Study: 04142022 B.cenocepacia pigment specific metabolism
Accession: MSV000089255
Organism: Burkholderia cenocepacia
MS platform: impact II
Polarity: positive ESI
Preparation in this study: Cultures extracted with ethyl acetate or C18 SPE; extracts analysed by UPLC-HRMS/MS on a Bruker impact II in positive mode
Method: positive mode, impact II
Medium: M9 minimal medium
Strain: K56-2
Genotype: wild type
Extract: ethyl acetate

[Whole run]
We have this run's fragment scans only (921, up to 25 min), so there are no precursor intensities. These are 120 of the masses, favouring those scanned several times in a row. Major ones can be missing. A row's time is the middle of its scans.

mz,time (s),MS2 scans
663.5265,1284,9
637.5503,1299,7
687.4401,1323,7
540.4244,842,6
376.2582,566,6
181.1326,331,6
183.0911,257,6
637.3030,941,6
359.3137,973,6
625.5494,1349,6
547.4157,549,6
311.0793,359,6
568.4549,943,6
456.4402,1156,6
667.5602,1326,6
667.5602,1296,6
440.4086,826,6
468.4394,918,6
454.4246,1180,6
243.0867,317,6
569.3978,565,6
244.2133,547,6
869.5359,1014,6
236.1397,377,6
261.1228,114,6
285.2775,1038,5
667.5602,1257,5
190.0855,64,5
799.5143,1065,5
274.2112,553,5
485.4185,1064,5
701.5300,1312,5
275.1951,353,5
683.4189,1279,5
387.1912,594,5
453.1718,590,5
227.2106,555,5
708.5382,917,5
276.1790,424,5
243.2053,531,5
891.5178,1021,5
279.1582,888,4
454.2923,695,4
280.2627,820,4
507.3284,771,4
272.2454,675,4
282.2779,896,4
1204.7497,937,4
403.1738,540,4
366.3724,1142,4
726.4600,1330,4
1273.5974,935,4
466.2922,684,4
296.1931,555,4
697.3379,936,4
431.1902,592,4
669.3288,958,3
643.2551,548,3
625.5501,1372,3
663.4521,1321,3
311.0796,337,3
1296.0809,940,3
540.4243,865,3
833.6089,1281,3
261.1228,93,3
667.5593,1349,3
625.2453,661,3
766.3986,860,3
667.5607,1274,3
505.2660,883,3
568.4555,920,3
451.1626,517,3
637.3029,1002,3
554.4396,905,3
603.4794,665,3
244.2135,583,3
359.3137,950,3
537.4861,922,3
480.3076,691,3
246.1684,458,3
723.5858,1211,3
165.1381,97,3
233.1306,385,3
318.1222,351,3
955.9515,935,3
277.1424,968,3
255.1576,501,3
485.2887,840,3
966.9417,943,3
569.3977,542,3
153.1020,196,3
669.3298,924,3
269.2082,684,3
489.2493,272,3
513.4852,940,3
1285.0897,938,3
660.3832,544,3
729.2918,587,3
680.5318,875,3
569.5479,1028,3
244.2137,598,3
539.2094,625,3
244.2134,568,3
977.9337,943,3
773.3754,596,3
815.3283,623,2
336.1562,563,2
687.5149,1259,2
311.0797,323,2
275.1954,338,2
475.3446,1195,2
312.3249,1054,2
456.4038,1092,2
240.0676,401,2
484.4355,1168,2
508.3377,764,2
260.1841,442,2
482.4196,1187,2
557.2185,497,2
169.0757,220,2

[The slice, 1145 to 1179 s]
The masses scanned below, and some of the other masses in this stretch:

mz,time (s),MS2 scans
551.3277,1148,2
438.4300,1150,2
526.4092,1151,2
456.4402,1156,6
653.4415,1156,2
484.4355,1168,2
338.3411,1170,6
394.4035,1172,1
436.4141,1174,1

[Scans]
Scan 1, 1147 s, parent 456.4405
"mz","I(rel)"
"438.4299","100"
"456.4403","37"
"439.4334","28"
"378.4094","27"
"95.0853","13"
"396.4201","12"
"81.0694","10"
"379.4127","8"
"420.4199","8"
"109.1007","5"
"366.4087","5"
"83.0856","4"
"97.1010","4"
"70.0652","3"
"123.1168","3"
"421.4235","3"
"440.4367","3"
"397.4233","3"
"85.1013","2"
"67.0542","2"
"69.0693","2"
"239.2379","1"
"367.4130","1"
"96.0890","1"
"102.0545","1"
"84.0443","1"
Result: Probably Cer 28:0;O2, C28H57NO3, as [M+H]+.
Peak assignments: 456.4403 = C28H58NO3+ precursor; 438.4299 = C28H56NO2+ (loss of H2O); 420.4199 = C28H54NO+ (loss of 2 H2O); 396.4201 = C26H54NO+ (loss of C2H4O2); 378.4094 = C26H52N+ (loss of C2H6O3); 366.4087 = C25H52N+ (loss of C3H6O3); 109.1007 = C8H13+; 95.0853 = C7H11+; 81.0694 = C6H9+

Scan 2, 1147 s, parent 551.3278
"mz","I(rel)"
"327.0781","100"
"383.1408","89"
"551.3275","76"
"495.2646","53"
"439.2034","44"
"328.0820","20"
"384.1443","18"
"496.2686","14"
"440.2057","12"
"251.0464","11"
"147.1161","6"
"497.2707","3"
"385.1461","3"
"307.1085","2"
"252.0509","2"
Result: [M+H]+ of C34H47O4P; best candidate, uncertain: bis(2,4-ditert-butylphenyl) phenyl phosphate, CC(C)(C)c1ccc(OP(=O)(Oc2ccccc2)Oc2ccc(C(C)(C)C)cc2C(C)(C)C)c(C(C)(C)C)c1. Likely class: Organic phosphoric acids and derivatives.
Structure candidates for C34H47O4P [M+H]+, most likely first: bis(2,4-ditert-butylphenyl) phenyl phosphate, CC(C)(C)c1ccc(OP(=O)(Oc2ccccc2)Oc2ccc(C(C)(C)C)cc2C(C)(C)C)c(C(C)(C)C)c1: 0.69; other: 0.31
Peak assignments: 551.3275 = C34H48O4P+ precursor; 495.2646 = C30H40O4P+ (loss of C4H8); 439.2034 = C26H32O4P+; 383.1408 = C22H24O4P+; 327.0781 = C18H16O4P+; 251.0464 = C12H12O4P+; 147.1161 = C11H15+

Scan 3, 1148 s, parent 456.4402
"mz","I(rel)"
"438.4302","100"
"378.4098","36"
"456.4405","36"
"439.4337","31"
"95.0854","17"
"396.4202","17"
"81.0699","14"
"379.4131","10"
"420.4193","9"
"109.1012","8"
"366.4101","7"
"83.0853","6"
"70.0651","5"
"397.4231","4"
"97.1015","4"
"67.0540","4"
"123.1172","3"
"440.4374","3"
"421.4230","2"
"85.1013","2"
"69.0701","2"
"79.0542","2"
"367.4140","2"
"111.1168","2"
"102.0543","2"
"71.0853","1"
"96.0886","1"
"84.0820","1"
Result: Probably Cer 28:0;O2, C28H57NO3, as [M+H]+.
Peak assignments: 456.4405 = C28H58NO3+ precursor; 438.4302 = C28H56NO2+ (loss of H2O); 420.4193 = C28H54NO+ (loss of 2 H2O); 396.4202 = C26H54NO+ (loss of C2H4O2); 378.4098 = C26H52N+ (loss of C2H6O3); 366.4101 = C25H52N+ (loss of C3H6O3); 109.1012 = C8H13+; 97.1015 = C7H13+; 95.0854 = C7H11+; 83.0853 = C6H11+; 81.0699 = C6H9+; 70.0651 = C4H8N+

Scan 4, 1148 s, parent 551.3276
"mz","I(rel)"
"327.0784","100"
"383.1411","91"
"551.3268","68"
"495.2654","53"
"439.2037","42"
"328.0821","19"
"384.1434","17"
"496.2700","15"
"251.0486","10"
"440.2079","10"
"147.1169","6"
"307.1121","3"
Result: [M+H]+ of C34H47O4P; best candidate, uncertain: bis(2,4-ditert-butylphenyl) phenyl phosphate, CC(C)(C)c1ccc(OP(=O)(Oc2ccccc2)Oc2ccc(C(C)(C)C)cc2C(C)(C)C)c(C(C)(C)C)c1. Likely class: Organic phosphoric acids and derivatives.
Structure candidates for C34H47O4P [M+H]+, most likely first: bis(2,4-ditert-butylphenyl) phenyl phosphate, CC(C)(C)c1ccc(OP(=O)(Oc2ccccc2)Oc2ccc(C(C)(C)C)cc2C(C)(C)C)c(C(C)(C)C)c1: 0.69; other: 0.31
Peak assignments: 551.3268 = C34H48O4P+ precursor; 495.2654 = C30H40O4P+ (loss of C4H8); 439.2037 = C26H32O4P+; 383.1411 = C22H24O4P+; 327.0784 = C18H16O4P+; 147.1169 = C11H15+

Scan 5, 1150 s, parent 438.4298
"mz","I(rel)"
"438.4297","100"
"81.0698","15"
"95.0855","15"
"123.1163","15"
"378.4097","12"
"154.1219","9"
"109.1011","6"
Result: Best ion formula, uncertain: C28H56NO2+.
Peak assignments: 438.4297 = C28H56NO2+ precursor; 378.4097 = C26H52N+ (loss of C2H4O2); 154.1219 = C9H16NO+; 123.1163 = C9H15+; 109.1011 = C8H13+; 95.0855 = C7H11+; 81.0698 = C6H9+

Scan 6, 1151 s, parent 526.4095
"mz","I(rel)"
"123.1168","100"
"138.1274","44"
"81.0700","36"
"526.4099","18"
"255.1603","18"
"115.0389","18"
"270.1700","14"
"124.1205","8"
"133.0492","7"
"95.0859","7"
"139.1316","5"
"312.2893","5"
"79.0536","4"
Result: Best ion formula, uncertain: C30H56NO6+.
Peak assignments: 526.4099 = C30H56NO6+ precursor; 312.2893 = C19H38NO2+; 270.1700 = C14H24NO4+; 255.1603 = C17H21NO+•; 138.1274 = C9H16N+; 133.0492 = C5H9O4+; 123.1168 = C9H15+; 115.0389 = C5H7O3+; 95.0859 = C7H11+; 81.0700 = C6H9+; 79.0536 = C6H7+

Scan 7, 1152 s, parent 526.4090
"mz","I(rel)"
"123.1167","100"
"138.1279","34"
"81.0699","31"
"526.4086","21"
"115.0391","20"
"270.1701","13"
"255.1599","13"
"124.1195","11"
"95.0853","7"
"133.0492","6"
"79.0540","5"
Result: Best ion formula, uncertain: C30H56NO6+.
Peak assignments: 526.4086 = C30H56NO6+ precursor; 270.1701 = C14H24NO4+; 255.1599 = C17H21NO+•; 138.1279 = C9H16N+; 133.0492 = C5H9O4+; 123.1167 = C9H15+; 115.0391 = C5H7O3+; 95.0853 = C7H11+; 81.0699 = C6H9+; 79.0540 = C6H7+

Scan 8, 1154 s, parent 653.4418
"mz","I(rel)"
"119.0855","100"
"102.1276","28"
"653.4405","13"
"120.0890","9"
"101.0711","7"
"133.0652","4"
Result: Fragments with one fitting formula: 119.0855 C9H11+, 102.1276 C6H16N+, 101.0711 C4H9N2O+. No formula scored well. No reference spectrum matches.

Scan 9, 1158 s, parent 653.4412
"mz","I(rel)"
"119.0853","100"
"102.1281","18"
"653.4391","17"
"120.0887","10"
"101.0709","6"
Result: Best ion formula, uncertain: C40H61O7+. Another ion of the same compound would help confirm this.
Peak assignments: 653.4391 = C40H61O7+ precursor; 119.0853 = C9H11+

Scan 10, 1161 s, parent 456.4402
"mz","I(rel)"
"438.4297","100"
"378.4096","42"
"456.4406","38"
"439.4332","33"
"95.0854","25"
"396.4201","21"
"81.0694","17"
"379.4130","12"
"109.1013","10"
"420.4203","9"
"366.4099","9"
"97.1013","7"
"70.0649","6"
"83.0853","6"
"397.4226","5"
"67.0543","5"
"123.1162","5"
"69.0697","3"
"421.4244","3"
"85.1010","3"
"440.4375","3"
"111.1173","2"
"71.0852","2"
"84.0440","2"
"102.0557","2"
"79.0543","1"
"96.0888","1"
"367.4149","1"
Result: Probably Cer 28:0;O2, C28H57NO3, as [M+H]+.
Peak assignments: 456.4406 = C28H58NO3+ precursor; 438.4297 = C28H56NO2+ (loss of H2O); 420.4203 = C28H54NO+ (loss of 2 H2O); 396.4201 = C26H54NO+ (loss of C2H4O2); 378.4096 = C26H52N+ (loss of C2H6O3); 366.4099 = C25H52N+ (loss of C3H6O3); 123.1162 = C9H15+; 109.1013 = C8H13+; 97.1013 = C7H13+; 95.0854 = C7H11+; 83.0853 = C6H11+; 81.0694 = C6H9+; 70.0649 = C4H8N+; 67.0543 = C5H7+

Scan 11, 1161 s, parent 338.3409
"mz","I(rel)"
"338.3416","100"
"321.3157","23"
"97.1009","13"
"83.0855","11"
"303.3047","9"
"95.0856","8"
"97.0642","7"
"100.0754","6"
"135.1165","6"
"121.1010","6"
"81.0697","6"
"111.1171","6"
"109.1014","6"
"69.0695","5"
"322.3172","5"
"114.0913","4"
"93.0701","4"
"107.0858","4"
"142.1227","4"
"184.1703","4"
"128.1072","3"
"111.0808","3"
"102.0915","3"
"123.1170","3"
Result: Tentatively the lipid FA 22:1 amide (C22H43NO, [M+H]+).
Peak assignments: 338.3416 = C22H44NO+ precursor; 321.3157 = C22H41O+ (loss of NH3); 303.3047 = C22H39+ (loss of H2O + NH3); 142.1227 = C8H16NO+; 135.1165 = C10H15+; 128.1072 = C7H14NO+; 123.1170 = C9H15+; 121.1010 = C9H13+; 114.0913 = C6H12NO+; 111.1171 = C8H15+; 111.0808 = C7H11O+; 109.1014 = C8H13+; 107.0858 = C8H11+; 102.0915 = C5H12NO+; 100.0754 = C5H10NO+; 97.1009 = C7H13+; 97.0642 = C6H9O+; 95.0856 = C7H11+; 93.0701 = C7H9+; 83.0855 = C6H11+; 81.0697 = C6H9+; 69.0695 = C5H9+

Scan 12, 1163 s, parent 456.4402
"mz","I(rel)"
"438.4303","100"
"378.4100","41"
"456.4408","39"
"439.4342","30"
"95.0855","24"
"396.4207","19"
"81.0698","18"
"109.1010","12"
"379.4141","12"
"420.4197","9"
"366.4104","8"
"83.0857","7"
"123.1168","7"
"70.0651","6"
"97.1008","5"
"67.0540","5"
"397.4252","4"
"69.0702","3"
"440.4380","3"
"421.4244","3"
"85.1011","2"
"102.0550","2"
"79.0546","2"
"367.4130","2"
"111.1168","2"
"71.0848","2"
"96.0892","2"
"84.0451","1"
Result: Probably Cer 28:0;O2, C28H57NO3, as [M+H]+.
Peak assignments: 456.4408 = C28H58NO3+ precursor; 438.4303 = C28H56NO2+ (loss of H2O); 420.4197 = C28H54NO+ (loss of 2 H2O); 396.4207 = C26H54NO+ (loss of C2H4O2); 378.4100 = C26H52N+ (loss of C2H6O3); 366.4104 = C25H52N+ (loss of C3H6O3); 123.1168 = C9H15+; 109.1010 = C8H13+; 97.1008 = C7H13+; 95.0855 = C7H11+; 83.0857 = C6H11+; 81.0698 = C6H9+; 70.0651 = C4H8N+; 67.0540 = C5H7+

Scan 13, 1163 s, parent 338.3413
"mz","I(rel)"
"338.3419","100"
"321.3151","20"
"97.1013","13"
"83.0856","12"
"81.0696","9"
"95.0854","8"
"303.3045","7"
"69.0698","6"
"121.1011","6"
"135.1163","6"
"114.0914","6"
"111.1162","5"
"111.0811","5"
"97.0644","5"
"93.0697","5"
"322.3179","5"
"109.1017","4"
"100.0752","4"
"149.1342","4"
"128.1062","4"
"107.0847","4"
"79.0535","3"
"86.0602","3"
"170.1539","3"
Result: C22H44NO+; most likely C22H43NO as [M+H]+. No structure assigned. Likely class: Fatty Acyls.
Peak assignments: 338.3419 = C22H44NO+ precursor; 321.3151 = C22H41O+ (loss of NH3); 303.3045 = C22H39+ (loss of H2O + NH3); 170.1539 = C10H20NO+; 135.1163 = C10H15+; 128.1062 = C7H14NO+; 121.1011 = C9H13+; 114.0914 = C6H12NO+; 111.1162 = C8H15+; 109.1017 = C8H13+; 107.0847 = C8H11+; 100.0752 = C5H10NO+; 97.1013 = C7H13+; 97.0644 = C6H9O+; 95.0854 = C7H11+; 93.0697 = C7H9+; 86.0602 = C4H8NO+; 83.0856 = C6H11+; 81.0696 = C6H9+; 79.0535 = C6H7+; 69.0698 = C5H9+

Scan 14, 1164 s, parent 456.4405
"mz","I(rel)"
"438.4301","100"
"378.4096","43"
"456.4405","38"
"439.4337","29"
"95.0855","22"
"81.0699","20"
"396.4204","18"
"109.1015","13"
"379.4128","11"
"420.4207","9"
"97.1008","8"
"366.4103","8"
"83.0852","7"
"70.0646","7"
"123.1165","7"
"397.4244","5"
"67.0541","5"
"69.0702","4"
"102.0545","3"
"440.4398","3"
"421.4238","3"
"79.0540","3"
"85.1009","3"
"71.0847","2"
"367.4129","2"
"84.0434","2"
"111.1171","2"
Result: Probably Cer 28:0;O2, C28H57NO3, as [M+H]+.
Peak assignments: 456.4405 = C28H58NO3+ precursor; 438.4301 = C28H56NO2+ (loss of H2O); 420.4207 = C28H54NO+ (loss of 2 H2O); 396.4204 = C26H54NO+ (loss of C2H4O2); 378.4096 = C26H52N+ (loss of C2H6O3); 366.4103 = C25H52N+ (loss of C3H6O3); 123.1165 = C9H15+; 109.1015 = C8H13+; 97.1008 = C7H13+; 95.0855 = C7H11+; 83.0852 = C6H11+; 81.0699 = C6H9+; 70.0646 = C4H8N+; 67.0541 = C5H7+

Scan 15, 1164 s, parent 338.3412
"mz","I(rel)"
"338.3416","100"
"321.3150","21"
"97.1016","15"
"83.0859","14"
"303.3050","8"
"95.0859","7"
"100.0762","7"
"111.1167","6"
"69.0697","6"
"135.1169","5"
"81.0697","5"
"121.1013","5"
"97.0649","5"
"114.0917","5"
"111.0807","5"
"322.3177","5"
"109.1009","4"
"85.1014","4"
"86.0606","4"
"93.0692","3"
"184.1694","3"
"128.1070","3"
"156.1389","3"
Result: Tentatively the lipid FA 22:1 amide (C22H43NO, [M+H]+).
Peak assignments: 338.3416 = C22H44NO+ precursor; 321.3150 = C22H41O+ (loss of NH3); 303.3050 = C22H39+ (loss of H2O + NH3); 184.1694 = C11H22NO+; 135.1169 = C10H15+; 128.1070 = C7H14NO+; 121.1013 = C9H13+; 114.0917 = C6H12NO+; 111.1167 = C8H15+; 111.0807 = C7H11O+; 109.1009 = C8H13+; 100.0762 = C5H10NO+; 97.1016 = C7H13+; 97.0649 = C6H9O+; 95.0859 = C7H11+; 93.0692 = C7H9+; 86.0606 = C4H8NO+; 85.1014 = C6H13+; 83.0859 = C6H11+; 81.0697 = C6H9+; 69.0697 = C5H9+

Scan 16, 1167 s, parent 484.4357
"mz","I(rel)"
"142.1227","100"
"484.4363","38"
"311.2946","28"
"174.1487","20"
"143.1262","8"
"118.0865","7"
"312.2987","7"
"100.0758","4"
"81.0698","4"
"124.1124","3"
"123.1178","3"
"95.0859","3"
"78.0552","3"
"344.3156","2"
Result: Best ion formula, uncertain: C29H58NO4+. Likely class: Fatty Acyls.
Peak assignments: 484.4363 = C29H58NO4+ precursor; 311.2946 = C20H39O2+; 174.1487 = C9H20NO2+; 142.1227 = C8H16NO+; 118.0865 = C5H12NO2+; 100.0758 = C5H10NO+; 81.0698 = C6H9+

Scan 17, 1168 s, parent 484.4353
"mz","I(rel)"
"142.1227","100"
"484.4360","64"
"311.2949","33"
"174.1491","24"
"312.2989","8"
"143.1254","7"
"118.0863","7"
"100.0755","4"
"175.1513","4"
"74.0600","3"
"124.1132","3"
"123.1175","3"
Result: Best ion formula, uncertain: C29H58NO4+. Likely class: Fatty Acyls.
Peak assignments: 484.4360 = C29H58NO4+ precursor; 311.2949 = C20H39O2+; 174.1491 = C9H20NO2+; 142.1227 = C8H16NO+; 118.0863 = C5H12NO2+

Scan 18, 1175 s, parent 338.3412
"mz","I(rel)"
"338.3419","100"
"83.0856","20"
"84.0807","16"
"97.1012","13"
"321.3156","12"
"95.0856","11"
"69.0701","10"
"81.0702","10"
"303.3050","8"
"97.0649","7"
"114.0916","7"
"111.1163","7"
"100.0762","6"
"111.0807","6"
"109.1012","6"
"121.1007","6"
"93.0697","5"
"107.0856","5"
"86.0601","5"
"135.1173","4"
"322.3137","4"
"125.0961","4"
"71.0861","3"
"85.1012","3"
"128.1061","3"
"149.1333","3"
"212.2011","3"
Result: Level 3: C22H43NO | [M+H]+ | FA 22:1 amide or isomer. The chain is known only by its carbons and double bonds. Belongs to fatty acid amide.
Peak assignments: 338.3419 = C22H44NO+ precursor; 321.3156 = C22H41O+ (loss of NH3); 303.3050 = C22H39+ (loss of H2O + NH3); 212.2011 = C13H26NO+; 135.1173 = C10H15+; 128.1061 = C7H14NO+; 125.0961 = C8H13O+; 121.1007 = C9H13+; 114.0916 = C6H12NO+; 111.1163 = C8H15+; 111.0807 = C7H11O+; 109.1012 = C8H13+; 107.0856 = C8H11+; 100.0762 = C5H10NO+; 97.1012 = C7H13+; 97.0649 = C6H9O+; 95.0856 = C7H11+; 93.0697 = C7H9+; 86.0601 = C4H8NO+; 85.1012 = C6H13+; 83.0856 = C6H11+; 81.0702 = C6H9+; 71.0861 = C5H11+; 69.0701 = C5H9+

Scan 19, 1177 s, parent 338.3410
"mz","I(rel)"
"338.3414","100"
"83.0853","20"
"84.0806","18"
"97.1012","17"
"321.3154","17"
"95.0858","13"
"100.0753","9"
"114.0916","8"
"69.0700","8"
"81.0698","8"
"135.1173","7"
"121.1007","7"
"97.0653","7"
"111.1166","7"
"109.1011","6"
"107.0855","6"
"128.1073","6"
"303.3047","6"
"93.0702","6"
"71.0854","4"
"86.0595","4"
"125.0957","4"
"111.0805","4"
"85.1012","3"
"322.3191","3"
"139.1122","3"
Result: [M+H]+ of C22H43NO. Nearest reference: FA 22:1 amide; the fit is partial. (fatty acid amide).
Peak assignments: 338.3414 = C22H44NO+ precursor; 321.3154 = C22H41O+ (loss of NH3); 303.3047 = C22H39+ (loss of H2O + NH3); 139.1122 = C9H15O+; 135.1173 = C10H15+; 128.1073 = C7H14NO+; 125.0957 = C8H13O+; 121.1007 = C9H13+; 114.0916 = C6H12NO+; 111.1166 = C8H15+; 111.0805 = C7H11O+; 109.1011 = C8H13+; 107.0855 = C8H11+; 100.0753 = C5H10NO+; 97.1012 = C7H13+; 97.0653 = C6H9O+; 95.0858 = C7H11+; 93.0702 = C7H9+; 86.0595 = C4H8NO+; 85.1012 = C6H13+; 83.0853 = C6H11+; 81.0698 = C6H9+; 71.0854 = C5H11+; 69.0700 = C5H9+

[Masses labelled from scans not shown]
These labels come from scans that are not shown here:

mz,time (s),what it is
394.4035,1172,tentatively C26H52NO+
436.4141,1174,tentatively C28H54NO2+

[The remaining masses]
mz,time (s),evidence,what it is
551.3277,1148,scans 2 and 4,"tentatively bis(2,4-ditert-butylphenyl) phenyl phosphate, C34H47O4P [M+H]+, usually a lab contaminant"
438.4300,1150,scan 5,tentatively C28H56NO2+
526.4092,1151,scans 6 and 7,tentatively C30H56NO6+
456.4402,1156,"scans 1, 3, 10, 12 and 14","likely Cer 28:0;O2, C28H57NO3 [M+H]+"
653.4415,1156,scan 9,tentatively C40H61O7+
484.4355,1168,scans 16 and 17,tentatively C29H58NO4+
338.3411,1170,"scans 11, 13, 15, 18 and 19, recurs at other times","tentatively FA 22:1 amide, C22H43NO [M+H]+, usually a lab contaminant (perhaps background, or a peak's tail)"